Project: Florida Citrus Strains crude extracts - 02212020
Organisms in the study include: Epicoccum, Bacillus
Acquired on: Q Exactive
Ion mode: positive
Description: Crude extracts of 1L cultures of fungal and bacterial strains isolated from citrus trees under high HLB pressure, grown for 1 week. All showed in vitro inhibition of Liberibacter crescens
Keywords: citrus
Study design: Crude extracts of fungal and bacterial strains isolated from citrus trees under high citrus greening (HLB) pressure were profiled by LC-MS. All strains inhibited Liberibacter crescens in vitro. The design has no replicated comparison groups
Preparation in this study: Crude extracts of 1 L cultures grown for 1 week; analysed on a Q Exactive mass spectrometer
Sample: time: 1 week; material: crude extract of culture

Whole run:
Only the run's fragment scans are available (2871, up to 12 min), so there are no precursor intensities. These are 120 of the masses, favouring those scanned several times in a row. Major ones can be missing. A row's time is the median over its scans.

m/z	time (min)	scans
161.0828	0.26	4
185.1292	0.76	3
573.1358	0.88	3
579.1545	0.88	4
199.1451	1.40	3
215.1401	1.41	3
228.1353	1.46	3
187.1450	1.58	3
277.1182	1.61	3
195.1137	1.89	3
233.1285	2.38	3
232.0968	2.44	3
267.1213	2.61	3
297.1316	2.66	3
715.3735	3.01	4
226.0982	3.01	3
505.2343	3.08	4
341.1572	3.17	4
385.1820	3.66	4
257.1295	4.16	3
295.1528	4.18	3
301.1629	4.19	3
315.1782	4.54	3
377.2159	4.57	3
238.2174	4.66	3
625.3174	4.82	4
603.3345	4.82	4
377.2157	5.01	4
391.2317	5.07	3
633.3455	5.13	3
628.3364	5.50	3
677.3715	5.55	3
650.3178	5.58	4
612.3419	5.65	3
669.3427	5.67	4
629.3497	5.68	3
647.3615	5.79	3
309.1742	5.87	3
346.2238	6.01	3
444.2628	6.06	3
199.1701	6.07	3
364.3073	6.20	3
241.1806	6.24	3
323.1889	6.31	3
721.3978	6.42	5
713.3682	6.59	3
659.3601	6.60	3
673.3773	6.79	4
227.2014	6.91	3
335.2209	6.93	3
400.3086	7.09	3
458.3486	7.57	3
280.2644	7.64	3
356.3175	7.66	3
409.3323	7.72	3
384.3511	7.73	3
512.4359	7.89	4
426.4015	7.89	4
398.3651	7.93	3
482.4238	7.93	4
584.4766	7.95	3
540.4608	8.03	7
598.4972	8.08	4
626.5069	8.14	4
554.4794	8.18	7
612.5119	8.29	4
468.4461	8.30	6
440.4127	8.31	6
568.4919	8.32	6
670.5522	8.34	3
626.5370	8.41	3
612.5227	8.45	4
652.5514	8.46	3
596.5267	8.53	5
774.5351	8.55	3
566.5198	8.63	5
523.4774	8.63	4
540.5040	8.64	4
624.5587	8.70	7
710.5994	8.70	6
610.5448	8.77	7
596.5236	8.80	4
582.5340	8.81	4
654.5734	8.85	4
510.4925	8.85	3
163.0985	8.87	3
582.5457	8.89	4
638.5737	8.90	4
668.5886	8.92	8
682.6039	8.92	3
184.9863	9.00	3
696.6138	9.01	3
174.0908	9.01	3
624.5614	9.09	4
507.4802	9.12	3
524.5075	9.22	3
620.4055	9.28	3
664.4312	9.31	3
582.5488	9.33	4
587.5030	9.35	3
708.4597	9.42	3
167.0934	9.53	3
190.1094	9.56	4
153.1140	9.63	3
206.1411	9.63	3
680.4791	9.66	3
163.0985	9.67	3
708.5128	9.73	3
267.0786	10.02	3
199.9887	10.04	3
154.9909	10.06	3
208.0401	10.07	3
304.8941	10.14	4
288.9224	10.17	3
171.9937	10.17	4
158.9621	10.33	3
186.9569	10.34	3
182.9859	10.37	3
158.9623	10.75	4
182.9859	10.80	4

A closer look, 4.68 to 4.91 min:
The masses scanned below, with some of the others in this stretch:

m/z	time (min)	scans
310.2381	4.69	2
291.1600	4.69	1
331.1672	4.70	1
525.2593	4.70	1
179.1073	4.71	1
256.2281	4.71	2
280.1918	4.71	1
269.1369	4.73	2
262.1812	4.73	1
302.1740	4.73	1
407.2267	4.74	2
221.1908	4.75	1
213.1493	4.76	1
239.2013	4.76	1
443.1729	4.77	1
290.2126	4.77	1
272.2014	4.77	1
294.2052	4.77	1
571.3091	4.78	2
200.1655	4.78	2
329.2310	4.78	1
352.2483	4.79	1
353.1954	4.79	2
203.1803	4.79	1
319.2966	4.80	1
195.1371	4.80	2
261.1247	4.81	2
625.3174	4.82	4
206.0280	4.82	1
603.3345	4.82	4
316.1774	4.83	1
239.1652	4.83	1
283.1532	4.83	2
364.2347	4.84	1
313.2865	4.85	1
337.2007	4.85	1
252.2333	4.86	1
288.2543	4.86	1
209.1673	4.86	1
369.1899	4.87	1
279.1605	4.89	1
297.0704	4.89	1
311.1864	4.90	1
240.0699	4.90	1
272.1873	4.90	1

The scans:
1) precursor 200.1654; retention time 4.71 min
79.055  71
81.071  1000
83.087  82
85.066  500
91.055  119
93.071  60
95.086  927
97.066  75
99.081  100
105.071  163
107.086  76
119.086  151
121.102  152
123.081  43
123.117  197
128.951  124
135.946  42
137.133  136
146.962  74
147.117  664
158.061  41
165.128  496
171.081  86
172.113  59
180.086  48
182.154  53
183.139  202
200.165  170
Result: Ion formula C11H22NO2+; adduct and structure open. Confidence 0.96.

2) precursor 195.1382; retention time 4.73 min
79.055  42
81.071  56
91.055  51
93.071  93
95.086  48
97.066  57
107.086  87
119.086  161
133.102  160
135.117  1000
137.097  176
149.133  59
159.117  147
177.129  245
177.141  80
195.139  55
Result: Ion formula C12H19O2+; adduct and structure open. Confidence 1.00. Class: Lactones.

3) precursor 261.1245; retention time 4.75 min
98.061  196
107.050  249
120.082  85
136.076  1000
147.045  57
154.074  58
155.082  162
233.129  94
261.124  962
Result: Fragments: 233.129 C13H17N2O2+, 155.082 C7H11N2O2+, 147.045 C9H7O2+, 136.076 C8H10NO+, 107.050 C7H7O+, 98.061 C5H8NO+. Formula C14H16N2O3, ion [M+H]+. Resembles cyclo(tyrosyl-prolyl) (O=C1NC(Cc2ccc(O)cc2)C(=O)N2CCCC12) but not peak for peak; possibly an isomer. Compound class: Organic acids and derivatives > Carboxylic acids and derivatives.

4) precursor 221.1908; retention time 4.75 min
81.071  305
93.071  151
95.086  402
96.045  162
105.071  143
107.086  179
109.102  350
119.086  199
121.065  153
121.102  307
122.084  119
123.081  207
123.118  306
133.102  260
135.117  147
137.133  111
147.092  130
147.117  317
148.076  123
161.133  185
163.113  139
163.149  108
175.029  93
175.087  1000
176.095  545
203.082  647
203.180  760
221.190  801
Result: Fragment formulas: 203.180 C15H23+, 147.117 C11H15+, 109.102 C8H13+, 95.086 C7H11+. Ion C15H25O+, likely [M+H]+ of C15H24O; structure open. Confidence 0.85.

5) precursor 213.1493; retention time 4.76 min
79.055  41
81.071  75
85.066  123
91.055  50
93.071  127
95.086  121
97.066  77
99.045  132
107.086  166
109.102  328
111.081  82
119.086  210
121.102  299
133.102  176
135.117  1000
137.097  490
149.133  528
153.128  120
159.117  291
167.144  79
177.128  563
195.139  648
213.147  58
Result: Assigned ions: 195.139 C12H19O2+, 177.128 C12H17O+, 149.133 C11H17+, 135.117 C10H15+. Ion formula C12H21O3+; adduct and structure open. Confidence 1.00.

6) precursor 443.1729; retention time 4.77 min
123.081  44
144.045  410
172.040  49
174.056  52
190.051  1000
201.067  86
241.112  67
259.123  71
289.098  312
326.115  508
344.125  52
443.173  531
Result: Fragments: 326.115 C17H16N3O4+, 289.098 C18H13N2O2+, 201.067 C11H9N2O2+, 190.051 C10H8NO3+, 174.056 C10H8NO2+, 144.045 C9H6NO+. Tentative composition C25H23N4O4+. Confidence 0.57.

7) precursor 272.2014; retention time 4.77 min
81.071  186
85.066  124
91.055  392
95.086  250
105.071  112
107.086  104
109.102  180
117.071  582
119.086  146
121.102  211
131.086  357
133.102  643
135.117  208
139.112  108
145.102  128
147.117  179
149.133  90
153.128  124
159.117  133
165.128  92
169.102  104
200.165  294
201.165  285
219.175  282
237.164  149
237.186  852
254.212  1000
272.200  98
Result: Tentative composition C18H26NO+. Another ion of the same compound would help confirm this. Confidence 0.79.

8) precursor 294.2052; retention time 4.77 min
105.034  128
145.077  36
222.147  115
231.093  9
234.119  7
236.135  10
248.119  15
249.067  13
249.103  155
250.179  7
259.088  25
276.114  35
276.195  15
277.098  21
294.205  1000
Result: Tentative composition C15H29NNaO3+.

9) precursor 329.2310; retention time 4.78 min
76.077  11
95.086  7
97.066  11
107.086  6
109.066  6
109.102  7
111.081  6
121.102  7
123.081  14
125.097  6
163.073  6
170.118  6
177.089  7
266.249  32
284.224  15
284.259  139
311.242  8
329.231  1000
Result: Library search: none. Formula: undetermined. Fragments with one fitting formula: 123.081 C8H11O+, 121.102 C9H13+, 97.066 C6H9O+, 95.086 C7H11+, 76.077 C3H10NO+.

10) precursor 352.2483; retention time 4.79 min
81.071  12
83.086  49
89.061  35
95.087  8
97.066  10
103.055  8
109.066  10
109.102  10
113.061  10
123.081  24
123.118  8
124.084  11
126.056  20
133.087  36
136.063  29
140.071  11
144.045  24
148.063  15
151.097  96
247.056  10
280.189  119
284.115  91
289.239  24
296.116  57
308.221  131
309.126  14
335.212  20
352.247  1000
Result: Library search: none. Formula: undetermined. Fragments with one fitting formula: 151.097 C6H15O4+, 133.087 C6H13O3+, 123.081 C8H11O+, 89.061 C4H9O2+, 83.086 C6H11+. Possible markers: 133.087 (polyethylene glycol unit), 89.061 (polyethylene glycol unit).

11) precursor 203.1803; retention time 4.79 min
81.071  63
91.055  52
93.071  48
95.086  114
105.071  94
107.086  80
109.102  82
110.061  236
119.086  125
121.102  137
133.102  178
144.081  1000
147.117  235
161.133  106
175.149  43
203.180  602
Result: Comes out with scan 4, and the two masses fit one molecule, C15H24O, as [M+H]+ there and [M+H-H2O]+ here. The ion is then C15H23+.

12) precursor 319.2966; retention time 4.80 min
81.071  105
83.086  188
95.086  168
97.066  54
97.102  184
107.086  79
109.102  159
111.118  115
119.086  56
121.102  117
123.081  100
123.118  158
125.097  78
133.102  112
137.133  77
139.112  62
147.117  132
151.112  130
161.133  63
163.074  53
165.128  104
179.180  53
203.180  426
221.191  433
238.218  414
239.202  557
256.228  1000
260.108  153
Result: Tentative composition C17H39N2O3+. Another ion of the same compound would help confirm this. Confidence 0.60.

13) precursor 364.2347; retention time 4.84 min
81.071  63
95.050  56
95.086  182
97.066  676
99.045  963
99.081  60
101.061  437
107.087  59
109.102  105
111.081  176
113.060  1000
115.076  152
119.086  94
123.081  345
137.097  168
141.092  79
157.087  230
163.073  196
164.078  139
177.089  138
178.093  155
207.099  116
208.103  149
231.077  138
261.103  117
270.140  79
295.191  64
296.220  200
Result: Ion C17H34NO7+, likely [M+NH4]+ of C17H30O7; structure open. Confidence 0.96.

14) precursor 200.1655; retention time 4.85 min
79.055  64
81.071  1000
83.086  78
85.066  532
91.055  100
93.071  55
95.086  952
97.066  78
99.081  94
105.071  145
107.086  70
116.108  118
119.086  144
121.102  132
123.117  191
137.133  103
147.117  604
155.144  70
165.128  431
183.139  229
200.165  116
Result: Ion formula C11H22NO2+; adduct and structure open. Confidence 0.96.

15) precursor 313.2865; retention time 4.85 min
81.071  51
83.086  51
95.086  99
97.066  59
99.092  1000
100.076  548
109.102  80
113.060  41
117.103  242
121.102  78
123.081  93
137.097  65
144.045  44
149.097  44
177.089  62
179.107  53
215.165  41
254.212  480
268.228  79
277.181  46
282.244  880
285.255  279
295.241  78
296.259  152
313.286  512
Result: Ion C18H37N2O2+, likely [M+H]+ of C18H36N2O2; structure open. Confidence 0.83.

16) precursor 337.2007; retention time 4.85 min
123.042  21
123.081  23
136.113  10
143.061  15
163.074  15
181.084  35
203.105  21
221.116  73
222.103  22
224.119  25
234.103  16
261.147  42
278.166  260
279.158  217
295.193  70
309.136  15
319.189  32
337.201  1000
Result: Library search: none. Formula: undetermined. Fragments with one fitting formula: 143.061 C9H7N2+, 123.081 C8H11O+.

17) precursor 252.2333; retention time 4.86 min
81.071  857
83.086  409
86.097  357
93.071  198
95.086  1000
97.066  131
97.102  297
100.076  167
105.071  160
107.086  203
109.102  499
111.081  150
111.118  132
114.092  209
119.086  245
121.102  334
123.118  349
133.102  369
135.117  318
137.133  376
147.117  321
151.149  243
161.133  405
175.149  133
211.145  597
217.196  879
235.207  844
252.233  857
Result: Ion formula C16H30NO+; adduct and structure open. Confidence 0.98.

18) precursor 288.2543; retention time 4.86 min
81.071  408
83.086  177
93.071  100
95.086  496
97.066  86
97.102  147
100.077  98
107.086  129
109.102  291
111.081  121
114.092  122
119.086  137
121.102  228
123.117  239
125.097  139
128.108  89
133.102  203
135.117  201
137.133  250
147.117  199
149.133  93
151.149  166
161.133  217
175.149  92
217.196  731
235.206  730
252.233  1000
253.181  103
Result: Ion formula C16H34NO3+; adduct and structure open. Confidence 0.98.

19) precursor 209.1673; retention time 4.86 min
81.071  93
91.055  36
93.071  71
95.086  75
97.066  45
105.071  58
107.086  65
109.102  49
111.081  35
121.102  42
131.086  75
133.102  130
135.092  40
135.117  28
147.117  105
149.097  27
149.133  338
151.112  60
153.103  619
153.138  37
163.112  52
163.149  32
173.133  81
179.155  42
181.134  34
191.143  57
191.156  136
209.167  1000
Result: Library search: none. Formula: undetermined. Losses from the precursor: H2O to 191.156. Fragments with one fitting formula: 153.103 C8H13N2O+, 149.133 C11H17+, 147.117 C11H15+, 133.102 C10H13+, 81.071 C6H9+.

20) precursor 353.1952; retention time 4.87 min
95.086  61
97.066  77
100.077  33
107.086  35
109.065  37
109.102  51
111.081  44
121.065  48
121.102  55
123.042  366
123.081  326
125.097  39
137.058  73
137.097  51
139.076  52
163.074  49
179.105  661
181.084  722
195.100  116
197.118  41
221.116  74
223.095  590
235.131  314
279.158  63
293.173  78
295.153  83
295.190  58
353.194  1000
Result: Ion C17H30NaO6+, likely [M+Na]+ of C17H30O6; structure open. Confidence 0.87.

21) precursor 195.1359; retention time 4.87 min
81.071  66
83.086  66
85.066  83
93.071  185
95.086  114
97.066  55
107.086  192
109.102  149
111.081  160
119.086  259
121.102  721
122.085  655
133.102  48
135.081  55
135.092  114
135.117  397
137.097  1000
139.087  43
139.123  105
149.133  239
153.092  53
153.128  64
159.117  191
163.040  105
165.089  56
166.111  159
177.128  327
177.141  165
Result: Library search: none. Formula: undetermined. Fragments with one fitting formula: 139.123 C8H15N2+, 137.097 C9H13O+, 135.092 C8H11N2+, 121.102 C9H13+, 119.086 C9H11+.

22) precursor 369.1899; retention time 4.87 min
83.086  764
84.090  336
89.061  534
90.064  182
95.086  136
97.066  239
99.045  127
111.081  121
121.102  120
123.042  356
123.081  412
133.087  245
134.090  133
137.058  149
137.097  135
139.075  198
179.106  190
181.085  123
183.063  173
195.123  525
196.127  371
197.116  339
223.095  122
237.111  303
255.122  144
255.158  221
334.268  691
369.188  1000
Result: Comes out with scan 13, and together they fit one molecule, C17H30O7, as [M+NH4]+ there and [M+Na]+ here. The ion is then C17H30NaO7+.

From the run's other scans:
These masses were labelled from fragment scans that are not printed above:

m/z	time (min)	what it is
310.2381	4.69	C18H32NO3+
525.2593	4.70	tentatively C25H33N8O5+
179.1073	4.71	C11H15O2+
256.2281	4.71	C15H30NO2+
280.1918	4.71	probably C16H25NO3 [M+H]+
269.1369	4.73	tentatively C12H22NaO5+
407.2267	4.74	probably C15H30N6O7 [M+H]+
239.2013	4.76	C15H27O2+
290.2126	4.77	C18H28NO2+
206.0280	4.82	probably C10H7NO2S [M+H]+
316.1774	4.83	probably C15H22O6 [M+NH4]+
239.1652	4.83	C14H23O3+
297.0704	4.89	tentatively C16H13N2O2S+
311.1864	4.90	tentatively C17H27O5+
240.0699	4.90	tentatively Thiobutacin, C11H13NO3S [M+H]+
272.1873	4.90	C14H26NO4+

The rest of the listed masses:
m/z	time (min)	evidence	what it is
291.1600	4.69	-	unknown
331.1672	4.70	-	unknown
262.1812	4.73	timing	probably [M+H-H2O]+ of the molecule that gives 280.1918 (C16H25NO3)
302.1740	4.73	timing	probably [M+Na]+ of the molecule that gives 280.1918 (C16H25NO3)
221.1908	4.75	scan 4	probably C15H24O [M+H]+
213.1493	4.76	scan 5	C12H21O3+
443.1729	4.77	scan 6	tentatively C25H23N4O4+
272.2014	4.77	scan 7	tentatively C18H26NO+
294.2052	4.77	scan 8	tentatively C15H29NNaO3+
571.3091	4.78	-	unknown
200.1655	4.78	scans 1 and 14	C11H22NO2+
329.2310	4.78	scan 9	unknown
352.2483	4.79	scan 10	unknown
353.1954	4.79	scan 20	probably C17H30O6 [M+Na]+
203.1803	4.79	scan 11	probably C15H23+
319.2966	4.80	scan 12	tentatively C17H39N2O3+
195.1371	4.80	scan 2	C12H19O2+
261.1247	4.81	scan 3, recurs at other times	tentatively cyclo(tyrosyl-prolyl) or an isomer, C14H16N2O3 [M+H]+ (perhaps background, or a peak's tail)
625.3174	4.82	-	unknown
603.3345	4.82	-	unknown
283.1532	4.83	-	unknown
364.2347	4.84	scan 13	probably C17H30O7 [M+NH4]+
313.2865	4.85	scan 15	probably C18H36N2O2 [M+H]+
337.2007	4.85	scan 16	unknown
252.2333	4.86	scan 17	C16H30NO+
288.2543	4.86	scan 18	C16H34NO3+
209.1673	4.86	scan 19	unknown
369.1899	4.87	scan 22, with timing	probably [M+Na]+ of the molecule that gives 364.2347 (C17H30O7)
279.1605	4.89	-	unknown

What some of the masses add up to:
- At 4.71 min, 3 masses probably come from one molecule, C16H25NO3: 280.1918 [M+H]+, 302.1740 [M+Na]+ and 262.1812 [M+H-H2O]+.
- At 4.84 min, 2 masses probably come from one molecule, C17H30O7: 364.2347 [M+NH4]+ and 369.1899 [M+Na]+.